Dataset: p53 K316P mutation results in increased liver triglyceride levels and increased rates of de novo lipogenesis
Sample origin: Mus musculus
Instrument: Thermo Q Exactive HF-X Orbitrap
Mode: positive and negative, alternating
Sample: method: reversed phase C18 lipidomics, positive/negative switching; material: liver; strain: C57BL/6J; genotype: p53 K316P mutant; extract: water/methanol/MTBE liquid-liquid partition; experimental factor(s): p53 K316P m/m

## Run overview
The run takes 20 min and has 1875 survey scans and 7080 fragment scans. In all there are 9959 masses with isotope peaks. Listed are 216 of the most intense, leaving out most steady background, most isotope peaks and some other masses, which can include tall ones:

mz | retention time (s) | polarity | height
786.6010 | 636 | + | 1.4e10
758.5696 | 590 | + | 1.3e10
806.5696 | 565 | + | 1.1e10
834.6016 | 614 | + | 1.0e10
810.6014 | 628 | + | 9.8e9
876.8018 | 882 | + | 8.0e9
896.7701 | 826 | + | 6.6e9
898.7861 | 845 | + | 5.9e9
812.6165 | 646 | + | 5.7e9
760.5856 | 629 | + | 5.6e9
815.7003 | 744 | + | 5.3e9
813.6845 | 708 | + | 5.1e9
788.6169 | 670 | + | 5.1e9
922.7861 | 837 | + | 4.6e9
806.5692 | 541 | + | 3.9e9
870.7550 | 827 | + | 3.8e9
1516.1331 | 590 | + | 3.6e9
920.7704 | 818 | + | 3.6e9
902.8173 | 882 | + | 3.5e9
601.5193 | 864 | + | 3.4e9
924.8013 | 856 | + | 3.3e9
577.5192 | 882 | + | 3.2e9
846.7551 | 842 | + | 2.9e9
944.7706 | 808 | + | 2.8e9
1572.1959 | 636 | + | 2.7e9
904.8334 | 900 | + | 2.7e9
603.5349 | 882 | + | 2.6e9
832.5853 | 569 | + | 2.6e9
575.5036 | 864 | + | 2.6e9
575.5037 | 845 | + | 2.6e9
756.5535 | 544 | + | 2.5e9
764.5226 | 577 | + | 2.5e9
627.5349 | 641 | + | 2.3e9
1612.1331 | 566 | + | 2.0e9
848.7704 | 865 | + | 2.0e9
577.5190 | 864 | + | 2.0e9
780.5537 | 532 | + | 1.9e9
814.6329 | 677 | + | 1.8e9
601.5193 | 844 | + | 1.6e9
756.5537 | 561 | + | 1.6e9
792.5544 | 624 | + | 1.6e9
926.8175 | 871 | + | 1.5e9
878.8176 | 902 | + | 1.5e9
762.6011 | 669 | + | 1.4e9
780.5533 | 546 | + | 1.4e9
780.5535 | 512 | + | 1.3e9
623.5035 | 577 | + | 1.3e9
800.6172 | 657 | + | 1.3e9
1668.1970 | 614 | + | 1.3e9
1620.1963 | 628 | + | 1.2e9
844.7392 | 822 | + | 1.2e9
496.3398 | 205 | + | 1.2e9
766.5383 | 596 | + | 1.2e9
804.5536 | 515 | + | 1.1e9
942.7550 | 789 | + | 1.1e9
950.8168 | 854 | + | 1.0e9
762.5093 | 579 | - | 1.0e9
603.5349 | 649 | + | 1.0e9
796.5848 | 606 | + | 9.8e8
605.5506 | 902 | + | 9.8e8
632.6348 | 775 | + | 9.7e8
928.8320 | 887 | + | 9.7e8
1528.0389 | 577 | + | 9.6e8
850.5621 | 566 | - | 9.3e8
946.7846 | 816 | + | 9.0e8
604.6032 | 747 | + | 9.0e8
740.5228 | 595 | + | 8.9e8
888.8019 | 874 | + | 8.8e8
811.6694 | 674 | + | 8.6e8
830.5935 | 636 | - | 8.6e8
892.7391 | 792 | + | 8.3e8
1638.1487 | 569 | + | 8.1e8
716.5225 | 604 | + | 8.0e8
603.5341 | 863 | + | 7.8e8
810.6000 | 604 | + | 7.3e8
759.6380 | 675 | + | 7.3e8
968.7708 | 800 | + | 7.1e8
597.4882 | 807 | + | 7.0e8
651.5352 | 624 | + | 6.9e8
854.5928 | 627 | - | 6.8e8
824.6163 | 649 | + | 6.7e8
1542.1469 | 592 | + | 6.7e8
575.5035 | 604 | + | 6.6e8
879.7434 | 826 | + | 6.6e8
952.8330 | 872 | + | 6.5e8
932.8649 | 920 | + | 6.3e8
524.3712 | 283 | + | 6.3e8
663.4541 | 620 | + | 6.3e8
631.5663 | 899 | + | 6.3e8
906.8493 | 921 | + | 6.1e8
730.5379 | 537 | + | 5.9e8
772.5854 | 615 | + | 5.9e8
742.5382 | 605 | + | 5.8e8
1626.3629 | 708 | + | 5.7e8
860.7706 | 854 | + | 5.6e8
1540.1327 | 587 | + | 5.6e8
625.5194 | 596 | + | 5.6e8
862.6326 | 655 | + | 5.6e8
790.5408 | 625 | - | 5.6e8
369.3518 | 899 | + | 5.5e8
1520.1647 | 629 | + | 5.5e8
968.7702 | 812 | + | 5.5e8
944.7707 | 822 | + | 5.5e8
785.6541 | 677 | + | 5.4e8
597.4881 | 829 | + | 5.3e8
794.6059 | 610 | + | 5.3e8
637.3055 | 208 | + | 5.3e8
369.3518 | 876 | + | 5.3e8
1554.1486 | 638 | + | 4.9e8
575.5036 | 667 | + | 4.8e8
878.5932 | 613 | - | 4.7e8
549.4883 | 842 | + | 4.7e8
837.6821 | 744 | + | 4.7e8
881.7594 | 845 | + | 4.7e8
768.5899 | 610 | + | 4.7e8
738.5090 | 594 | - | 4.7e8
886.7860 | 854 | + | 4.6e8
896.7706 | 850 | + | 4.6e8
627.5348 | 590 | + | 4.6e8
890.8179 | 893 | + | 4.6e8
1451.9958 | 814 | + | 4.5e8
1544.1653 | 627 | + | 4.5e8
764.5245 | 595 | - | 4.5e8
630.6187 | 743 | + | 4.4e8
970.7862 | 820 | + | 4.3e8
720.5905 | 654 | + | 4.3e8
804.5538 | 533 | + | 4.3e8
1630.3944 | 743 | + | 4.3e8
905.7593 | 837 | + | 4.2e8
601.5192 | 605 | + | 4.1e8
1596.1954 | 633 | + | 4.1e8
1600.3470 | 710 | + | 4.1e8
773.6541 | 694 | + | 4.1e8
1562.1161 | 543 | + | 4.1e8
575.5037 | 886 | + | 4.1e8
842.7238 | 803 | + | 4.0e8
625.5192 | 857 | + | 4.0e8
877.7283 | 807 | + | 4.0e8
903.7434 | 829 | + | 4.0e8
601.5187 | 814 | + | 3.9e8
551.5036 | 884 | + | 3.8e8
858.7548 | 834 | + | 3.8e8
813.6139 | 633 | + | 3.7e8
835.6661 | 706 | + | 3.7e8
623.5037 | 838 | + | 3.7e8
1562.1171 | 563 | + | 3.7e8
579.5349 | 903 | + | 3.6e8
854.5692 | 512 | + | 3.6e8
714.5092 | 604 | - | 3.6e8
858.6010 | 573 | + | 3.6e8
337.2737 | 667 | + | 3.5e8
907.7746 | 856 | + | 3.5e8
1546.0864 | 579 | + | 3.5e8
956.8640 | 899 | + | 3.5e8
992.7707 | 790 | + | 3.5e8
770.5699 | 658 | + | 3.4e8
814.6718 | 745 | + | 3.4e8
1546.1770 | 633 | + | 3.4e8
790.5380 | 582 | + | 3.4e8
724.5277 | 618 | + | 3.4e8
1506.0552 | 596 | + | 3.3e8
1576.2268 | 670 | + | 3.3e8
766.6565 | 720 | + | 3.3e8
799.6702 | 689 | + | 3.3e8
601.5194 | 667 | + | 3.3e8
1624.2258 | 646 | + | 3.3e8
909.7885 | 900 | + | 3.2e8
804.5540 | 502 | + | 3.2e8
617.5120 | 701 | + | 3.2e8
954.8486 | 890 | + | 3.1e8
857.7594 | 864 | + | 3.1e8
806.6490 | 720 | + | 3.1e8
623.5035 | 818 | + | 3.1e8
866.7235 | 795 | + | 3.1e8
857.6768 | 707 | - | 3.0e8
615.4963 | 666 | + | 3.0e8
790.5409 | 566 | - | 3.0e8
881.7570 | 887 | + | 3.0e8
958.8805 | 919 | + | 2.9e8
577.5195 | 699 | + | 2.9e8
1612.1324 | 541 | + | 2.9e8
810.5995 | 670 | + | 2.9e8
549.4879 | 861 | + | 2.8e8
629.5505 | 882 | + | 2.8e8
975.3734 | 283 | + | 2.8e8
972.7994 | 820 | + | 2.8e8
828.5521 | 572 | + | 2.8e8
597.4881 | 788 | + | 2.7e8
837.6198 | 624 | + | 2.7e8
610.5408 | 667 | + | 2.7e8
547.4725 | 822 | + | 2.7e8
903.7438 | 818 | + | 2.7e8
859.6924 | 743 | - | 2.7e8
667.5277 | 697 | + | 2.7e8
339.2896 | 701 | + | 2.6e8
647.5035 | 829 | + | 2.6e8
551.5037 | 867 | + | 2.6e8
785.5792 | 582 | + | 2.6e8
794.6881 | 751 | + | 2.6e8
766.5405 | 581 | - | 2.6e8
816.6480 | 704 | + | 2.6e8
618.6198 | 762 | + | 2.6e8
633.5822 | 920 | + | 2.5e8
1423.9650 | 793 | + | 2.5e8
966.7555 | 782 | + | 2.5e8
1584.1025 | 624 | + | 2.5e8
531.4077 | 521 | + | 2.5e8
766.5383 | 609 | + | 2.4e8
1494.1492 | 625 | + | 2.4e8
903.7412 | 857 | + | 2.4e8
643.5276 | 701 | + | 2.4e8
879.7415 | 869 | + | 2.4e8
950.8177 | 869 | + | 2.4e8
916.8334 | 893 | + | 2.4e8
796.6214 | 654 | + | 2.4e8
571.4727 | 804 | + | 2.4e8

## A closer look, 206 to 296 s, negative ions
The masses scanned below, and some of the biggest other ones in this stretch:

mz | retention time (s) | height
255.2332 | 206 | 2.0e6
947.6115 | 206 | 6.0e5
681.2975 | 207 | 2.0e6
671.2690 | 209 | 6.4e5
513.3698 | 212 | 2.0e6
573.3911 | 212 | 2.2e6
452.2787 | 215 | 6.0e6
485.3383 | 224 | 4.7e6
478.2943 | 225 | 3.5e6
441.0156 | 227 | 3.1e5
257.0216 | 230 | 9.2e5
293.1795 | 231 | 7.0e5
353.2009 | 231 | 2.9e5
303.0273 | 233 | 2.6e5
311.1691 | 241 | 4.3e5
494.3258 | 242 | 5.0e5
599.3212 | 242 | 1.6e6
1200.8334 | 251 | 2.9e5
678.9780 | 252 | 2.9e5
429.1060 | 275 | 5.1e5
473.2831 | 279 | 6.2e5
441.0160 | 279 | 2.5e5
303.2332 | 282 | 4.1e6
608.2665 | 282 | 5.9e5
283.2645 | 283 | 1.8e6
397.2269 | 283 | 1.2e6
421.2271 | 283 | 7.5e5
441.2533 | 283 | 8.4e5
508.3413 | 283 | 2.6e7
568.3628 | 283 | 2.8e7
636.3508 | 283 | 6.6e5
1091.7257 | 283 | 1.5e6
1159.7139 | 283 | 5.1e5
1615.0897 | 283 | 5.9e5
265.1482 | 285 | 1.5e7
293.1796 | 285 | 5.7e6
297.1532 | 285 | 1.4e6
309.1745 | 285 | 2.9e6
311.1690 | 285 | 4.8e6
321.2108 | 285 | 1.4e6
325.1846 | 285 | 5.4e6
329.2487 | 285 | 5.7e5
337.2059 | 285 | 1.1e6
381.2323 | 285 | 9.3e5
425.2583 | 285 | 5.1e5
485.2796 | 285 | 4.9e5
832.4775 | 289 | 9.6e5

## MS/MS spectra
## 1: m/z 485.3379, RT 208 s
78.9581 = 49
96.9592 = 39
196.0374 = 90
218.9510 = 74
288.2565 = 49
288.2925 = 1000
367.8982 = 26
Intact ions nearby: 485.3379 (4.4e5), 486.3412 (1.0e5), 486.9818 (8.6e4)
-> Ranked ion formulas (unconfirmed): C29H45N2O4-, score 0.12.

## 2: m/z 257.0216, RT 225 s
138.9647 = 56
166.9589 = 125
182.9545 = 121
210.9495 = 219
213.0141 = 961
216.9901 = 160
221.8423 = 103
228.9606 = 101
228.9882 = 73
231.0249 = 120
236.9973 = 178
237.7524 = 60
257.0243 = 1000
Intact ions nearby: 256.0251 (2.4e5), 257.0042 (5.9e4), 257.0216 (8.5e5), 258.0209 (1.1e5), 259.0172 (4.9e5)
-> Reads as nickel adduct ion (NiC6H16N2O3Cl-). Estimated probability 0.73.

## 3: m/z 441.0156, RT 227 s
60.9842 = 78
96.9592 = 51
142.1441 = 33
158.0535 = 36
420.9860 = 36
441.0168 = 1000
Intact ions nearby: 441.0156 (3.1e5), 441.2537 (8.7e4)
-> Reads as inorganic or metal-containing ion. Estimated probability 0.65.

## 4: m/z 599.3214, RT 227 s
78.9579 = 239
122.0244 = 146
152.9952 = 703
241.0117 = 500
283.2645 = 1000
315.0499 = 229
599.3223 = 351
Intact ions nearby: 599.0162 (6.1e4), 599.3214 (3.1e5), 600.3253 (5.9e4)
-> Fragments are those of a lysophosphatidylinositol. Mass fits LPI 18:0, C27H53O12P, as [M-H]-.
Fragment ions: 241.0117 C6H10O8P-; 283.2645 C18H35O2-; 315.0499 C9H16O10P-; 599.3223 C27H52O12P- precursor

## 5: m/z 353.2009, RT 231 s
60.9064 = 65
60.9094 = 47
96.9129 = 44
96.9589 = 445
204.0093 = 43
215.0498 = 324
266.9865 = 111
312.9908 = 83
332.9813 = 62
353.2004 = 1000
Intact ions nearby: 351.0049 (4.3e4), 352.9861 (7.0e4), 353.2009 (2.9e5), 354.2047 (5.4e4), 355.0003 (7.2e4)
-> The ion is C16H33O6S-. Another ion of the same compound would help confirm this.

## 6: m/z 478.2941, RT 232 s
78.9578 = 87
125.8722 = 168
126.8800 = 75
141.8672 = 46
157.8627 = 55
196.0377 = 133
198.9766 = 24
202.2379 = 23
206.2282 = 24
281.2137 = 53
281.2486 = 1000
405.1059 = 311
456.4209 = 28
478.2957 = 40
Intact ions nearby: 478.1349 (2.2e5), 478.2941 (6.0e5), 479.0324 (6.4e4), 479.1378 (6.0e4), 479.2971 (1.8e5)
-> Fragments are those of a lysophosphatidylethanolamine. Mass fits LPE 18:1, C23H46NO7P, as [M-H]-. Double-bond position and branching are not determined.
Fragment ions: 281.2137 C17H29O3- loss of C6H16NO4P; 281.2486 C18H33O2- loss of C5H12NO5P; 478.2957 C23H45NO7P- precursor

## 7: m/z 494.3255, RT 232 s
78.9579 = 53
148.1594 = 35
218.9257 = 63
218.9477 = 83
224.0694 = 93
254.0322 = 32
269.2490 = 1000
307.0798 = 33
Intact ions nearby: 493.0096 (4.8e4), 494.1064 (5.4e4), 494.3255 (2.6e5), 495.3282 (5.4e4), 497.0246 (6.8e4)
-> Likely formula C24H50NO7P ([M-H]-, ion C24H49NO7P-). Estimated probability 0.89. Class: Glycerophospholipids.
Fragment ions: 224.0694 C7H15NO5P-; 269.2490 C17H33O2-

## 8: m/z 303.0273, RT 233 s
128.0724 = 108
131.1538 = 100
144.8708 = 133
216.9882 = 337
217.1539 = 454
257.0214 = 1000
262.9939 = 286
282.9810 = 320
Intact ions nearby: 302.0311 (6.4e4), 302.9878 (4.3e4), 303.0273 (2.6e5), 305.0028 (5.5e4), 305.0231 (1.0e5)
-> Mass differences fit CH2O2 to 257.0214.

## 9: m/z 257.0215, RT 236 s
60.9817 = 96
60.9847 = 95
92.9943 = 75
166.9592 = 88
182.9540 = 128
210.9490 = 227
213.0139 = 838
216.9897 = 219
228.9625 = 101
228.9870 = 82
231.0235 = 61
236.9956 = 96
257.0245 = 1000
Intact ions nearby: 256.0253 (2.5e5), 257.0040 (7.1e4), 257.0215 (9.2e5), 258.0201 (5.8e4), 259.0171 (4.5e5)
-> Reads as nickel adduct ion (NiC6H16N2O3Cl-). Estimated probability 0.73.

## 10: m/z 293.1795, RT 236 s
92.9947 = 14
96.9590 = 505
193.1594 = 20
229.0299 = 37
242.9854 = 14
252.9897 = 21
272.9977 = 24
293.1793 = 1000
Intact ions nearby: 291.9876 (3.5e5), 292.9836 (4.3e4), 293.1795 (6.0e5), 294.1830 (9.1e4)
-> Likely formula C14H30O4S ([M-H]-, ion C14H29O4S-).

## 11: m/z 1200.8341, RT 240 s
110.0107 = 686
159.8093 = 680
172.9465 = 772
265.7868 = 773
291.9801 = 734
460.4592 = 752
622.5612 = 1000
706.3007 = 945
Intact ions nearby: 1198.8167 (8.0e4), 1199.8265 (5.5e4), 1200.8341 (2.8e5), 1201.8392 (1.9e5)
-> Likely formula C62H111N11O12 ([M-H]-, ion C62H110N11O12-). Some main peaks are unassigned, so the spectrum may be mixed.

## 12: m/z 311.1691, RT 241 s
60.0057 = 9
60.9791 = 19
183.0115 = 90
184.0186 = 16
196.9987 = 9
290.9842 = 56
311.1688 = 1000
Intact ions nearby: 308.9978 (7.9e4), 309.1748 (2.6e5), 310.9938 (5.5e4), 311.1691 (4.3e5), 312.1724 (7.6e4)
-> Likely formula C17H28O3S ([M-H]-, ion C17H27O3S-).

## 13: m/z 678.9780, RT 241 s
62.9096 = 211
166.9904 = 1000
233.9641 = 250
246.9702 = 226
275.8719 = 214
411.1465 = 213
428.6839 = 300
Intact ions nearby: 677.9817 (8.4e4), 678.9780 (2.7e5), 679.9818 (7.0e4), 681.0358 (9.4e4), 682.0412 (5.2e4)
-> Reads as inorganic or metal-containing ion. Estimated probability 0.65.

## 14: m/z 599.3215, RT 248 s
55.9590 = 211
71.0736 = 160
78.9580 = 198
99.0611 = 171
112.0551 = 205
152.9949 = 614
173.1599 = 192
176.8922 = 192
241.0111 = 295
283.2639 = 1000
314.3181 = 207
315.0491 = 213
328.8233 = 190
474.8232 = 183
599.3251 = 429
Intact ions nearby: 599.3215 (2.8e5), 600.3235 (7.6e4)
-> Fragments are those of a lysophosphatidylinositol. Mass fits LPI 18:0, C27H53O12P, as [M-H]-.
Fragment ions: 315.0491 C9H16O10P-; 599.3251 C27H52O12P- precursor

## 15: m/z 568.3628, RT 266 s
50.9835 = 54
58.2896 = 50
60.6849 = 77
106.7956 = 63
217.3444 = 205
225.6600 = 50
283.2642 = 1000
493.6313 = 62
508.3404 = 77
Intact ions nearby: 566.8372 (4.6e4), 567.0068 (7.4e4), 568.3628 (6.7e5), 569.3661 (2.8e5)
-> Probably LPC 18:0, C26H54NO7P, as [M+HCOO]-. Estimated probability 0.87.
Fragment ions: 283.2642 C18H35O2-; 508.3404 C25H51NO7P- loss of C2H4O2

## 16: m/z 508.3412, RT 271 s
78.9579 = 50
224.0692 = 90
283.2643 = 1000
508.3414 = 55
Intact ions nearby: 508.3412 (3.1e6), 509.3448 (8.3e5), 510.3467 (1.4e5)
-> Likely formula C25H52NO7P ([M-H]-, ion C25H51NO7P-). Estimated probability 0.99. Class: Glycerophospholipids.
Fragment ions: 224.0692 C7H15NO5P-; 283.2643 C18H35O2-; 508.3414 C25H51NO7P- precursor
Chance of each structure for C25H52NO7P [M-H]-: 0.47 CCCCCCCCCCCCCCCCCC(=O)OCC(O)COP(=O)(O)OCCN(C)C; 0.53 something else

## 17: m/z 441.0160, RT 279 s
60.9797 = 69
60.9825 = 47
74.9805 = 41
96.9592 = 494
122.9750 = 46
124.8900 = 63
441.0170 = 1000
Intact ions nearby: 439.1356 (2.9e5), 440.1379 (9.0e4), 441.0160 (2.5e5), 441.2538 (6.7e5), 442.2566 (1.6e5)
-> Reads as inorganic or metal-containing ion. Estimated probability 0.65. The spectrum may be mixed.

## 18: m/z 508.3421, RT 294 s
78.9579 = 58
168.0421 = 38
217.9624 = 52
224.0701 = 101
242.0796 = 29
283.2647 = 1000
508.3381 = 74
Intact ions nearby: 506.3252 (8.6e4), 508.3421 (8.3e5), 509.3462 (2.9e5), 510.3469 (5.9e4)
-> Likely formula C25H52NO7P ([M-H]-, ion C25H51NO7P-). Estimated probability 0.99. Class: Glycerophospholipids.
Fragment ions: 224.0701 C7H15NO5P-; 283.2647 C18H35O2-; 508.3381 C25H51NO7P- precursor
Chance of each structure for C25H52NO7P [M-H]-: 0.47 CCCCCCCCCCCCCCCCCC(=O)OCC(O)COP(=O)(O)OCCN(C)C; 0.53 something else

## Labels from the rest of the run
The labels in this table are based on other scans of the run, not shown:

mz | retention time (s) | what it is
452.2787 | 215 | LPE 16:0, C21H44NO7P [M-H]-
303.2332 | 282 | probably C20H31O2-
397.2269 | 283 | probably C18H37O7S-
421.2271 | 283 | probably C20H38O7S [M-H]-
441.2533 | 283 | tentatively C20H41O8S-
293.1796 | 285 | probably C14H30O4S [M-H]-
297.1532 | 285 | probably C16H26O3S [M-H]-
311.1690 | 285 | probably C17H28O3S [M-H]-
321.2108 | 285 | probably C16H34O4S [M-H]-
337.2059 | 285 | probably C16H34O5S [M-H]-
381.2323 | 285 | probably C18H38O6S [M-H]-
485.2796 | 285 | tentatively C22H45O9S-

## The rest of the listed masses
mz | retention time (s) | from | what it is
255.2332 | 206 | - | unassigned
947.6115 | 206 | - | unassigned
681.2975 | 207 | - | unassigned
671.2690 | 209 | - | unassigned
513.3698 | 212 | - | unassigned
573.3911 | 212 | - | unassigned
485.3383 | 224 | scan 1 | unassigned
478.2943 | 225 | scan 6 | LPE 18:1, C23H46NO7P [M-H]-
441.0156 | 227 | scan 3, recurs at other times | probably an inorganic or metal-containing ion (perhaps background, or a peak's tail)
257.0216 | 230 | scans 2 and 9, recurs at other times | probably a nickel adduct ion (perhaps background, or a peak's tail)
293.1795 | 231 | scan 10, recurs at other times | probably C14H30O4S [M-H]- (perhaps background, or a peak's tail)
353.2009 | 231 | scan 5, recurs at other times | probably C16H33O6S- (perhaps background, or a peak's tail)
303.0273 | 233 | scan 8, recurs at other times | unassigned (perhaps background, or a peak's tail)
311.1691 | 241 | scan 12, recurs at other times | probably C17H28O3S [M-H]- (perhaps background, or a peak's tail)
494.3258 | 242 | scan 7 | probably C24H50NO7P [M-H]-
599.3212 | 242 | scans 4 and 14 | LPI 18:0, C27H53O12P [M-H]-
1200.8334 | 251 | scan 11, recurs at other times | probably C62H111N11O12 [M-H]- (the spectrum may be mixed) (perhaps background, or a peak's tail)
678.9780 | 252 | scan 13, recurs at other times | probably an inorganic or metal-containing ion (perhaps background, or a peak's tail)
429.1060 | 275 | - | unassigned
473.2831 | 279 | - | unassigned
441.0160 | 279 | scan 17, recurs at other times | probably an inorganic or metal-containing ion (perhaps background, or a peak's tail)
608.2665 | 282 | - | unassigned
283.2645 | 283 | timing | probably an in-source fragment of the molecule that gives 568.3628 (likely LPC 18:0)
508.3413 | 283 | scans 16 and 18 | probably C25H52NO7P [M-H]-
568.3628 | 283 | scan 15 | likely LPC 18:0, C26H54NO7P [M+HCOO]-
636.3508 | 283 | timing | probably [M+HCOO+HCOONa]- of the molecule that gives 568.3628 (likely LPC 18:0)
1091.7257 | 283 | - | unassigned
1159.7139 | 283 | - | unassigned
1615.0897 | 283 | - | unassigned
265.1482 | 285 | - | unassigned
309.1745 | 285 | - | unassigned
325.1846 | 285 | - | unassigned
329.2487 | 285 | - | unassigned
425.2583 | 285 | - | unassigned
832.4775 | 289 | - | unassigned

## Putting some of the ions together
- At 283 s, 3 masses probably come from one molecule, likely LPC 18:0 (C26H54NO7P): 568.3628 [M+HCOO]-, 636.3508 [M+HCOO+HCOONa]- and 283.2645 fragment.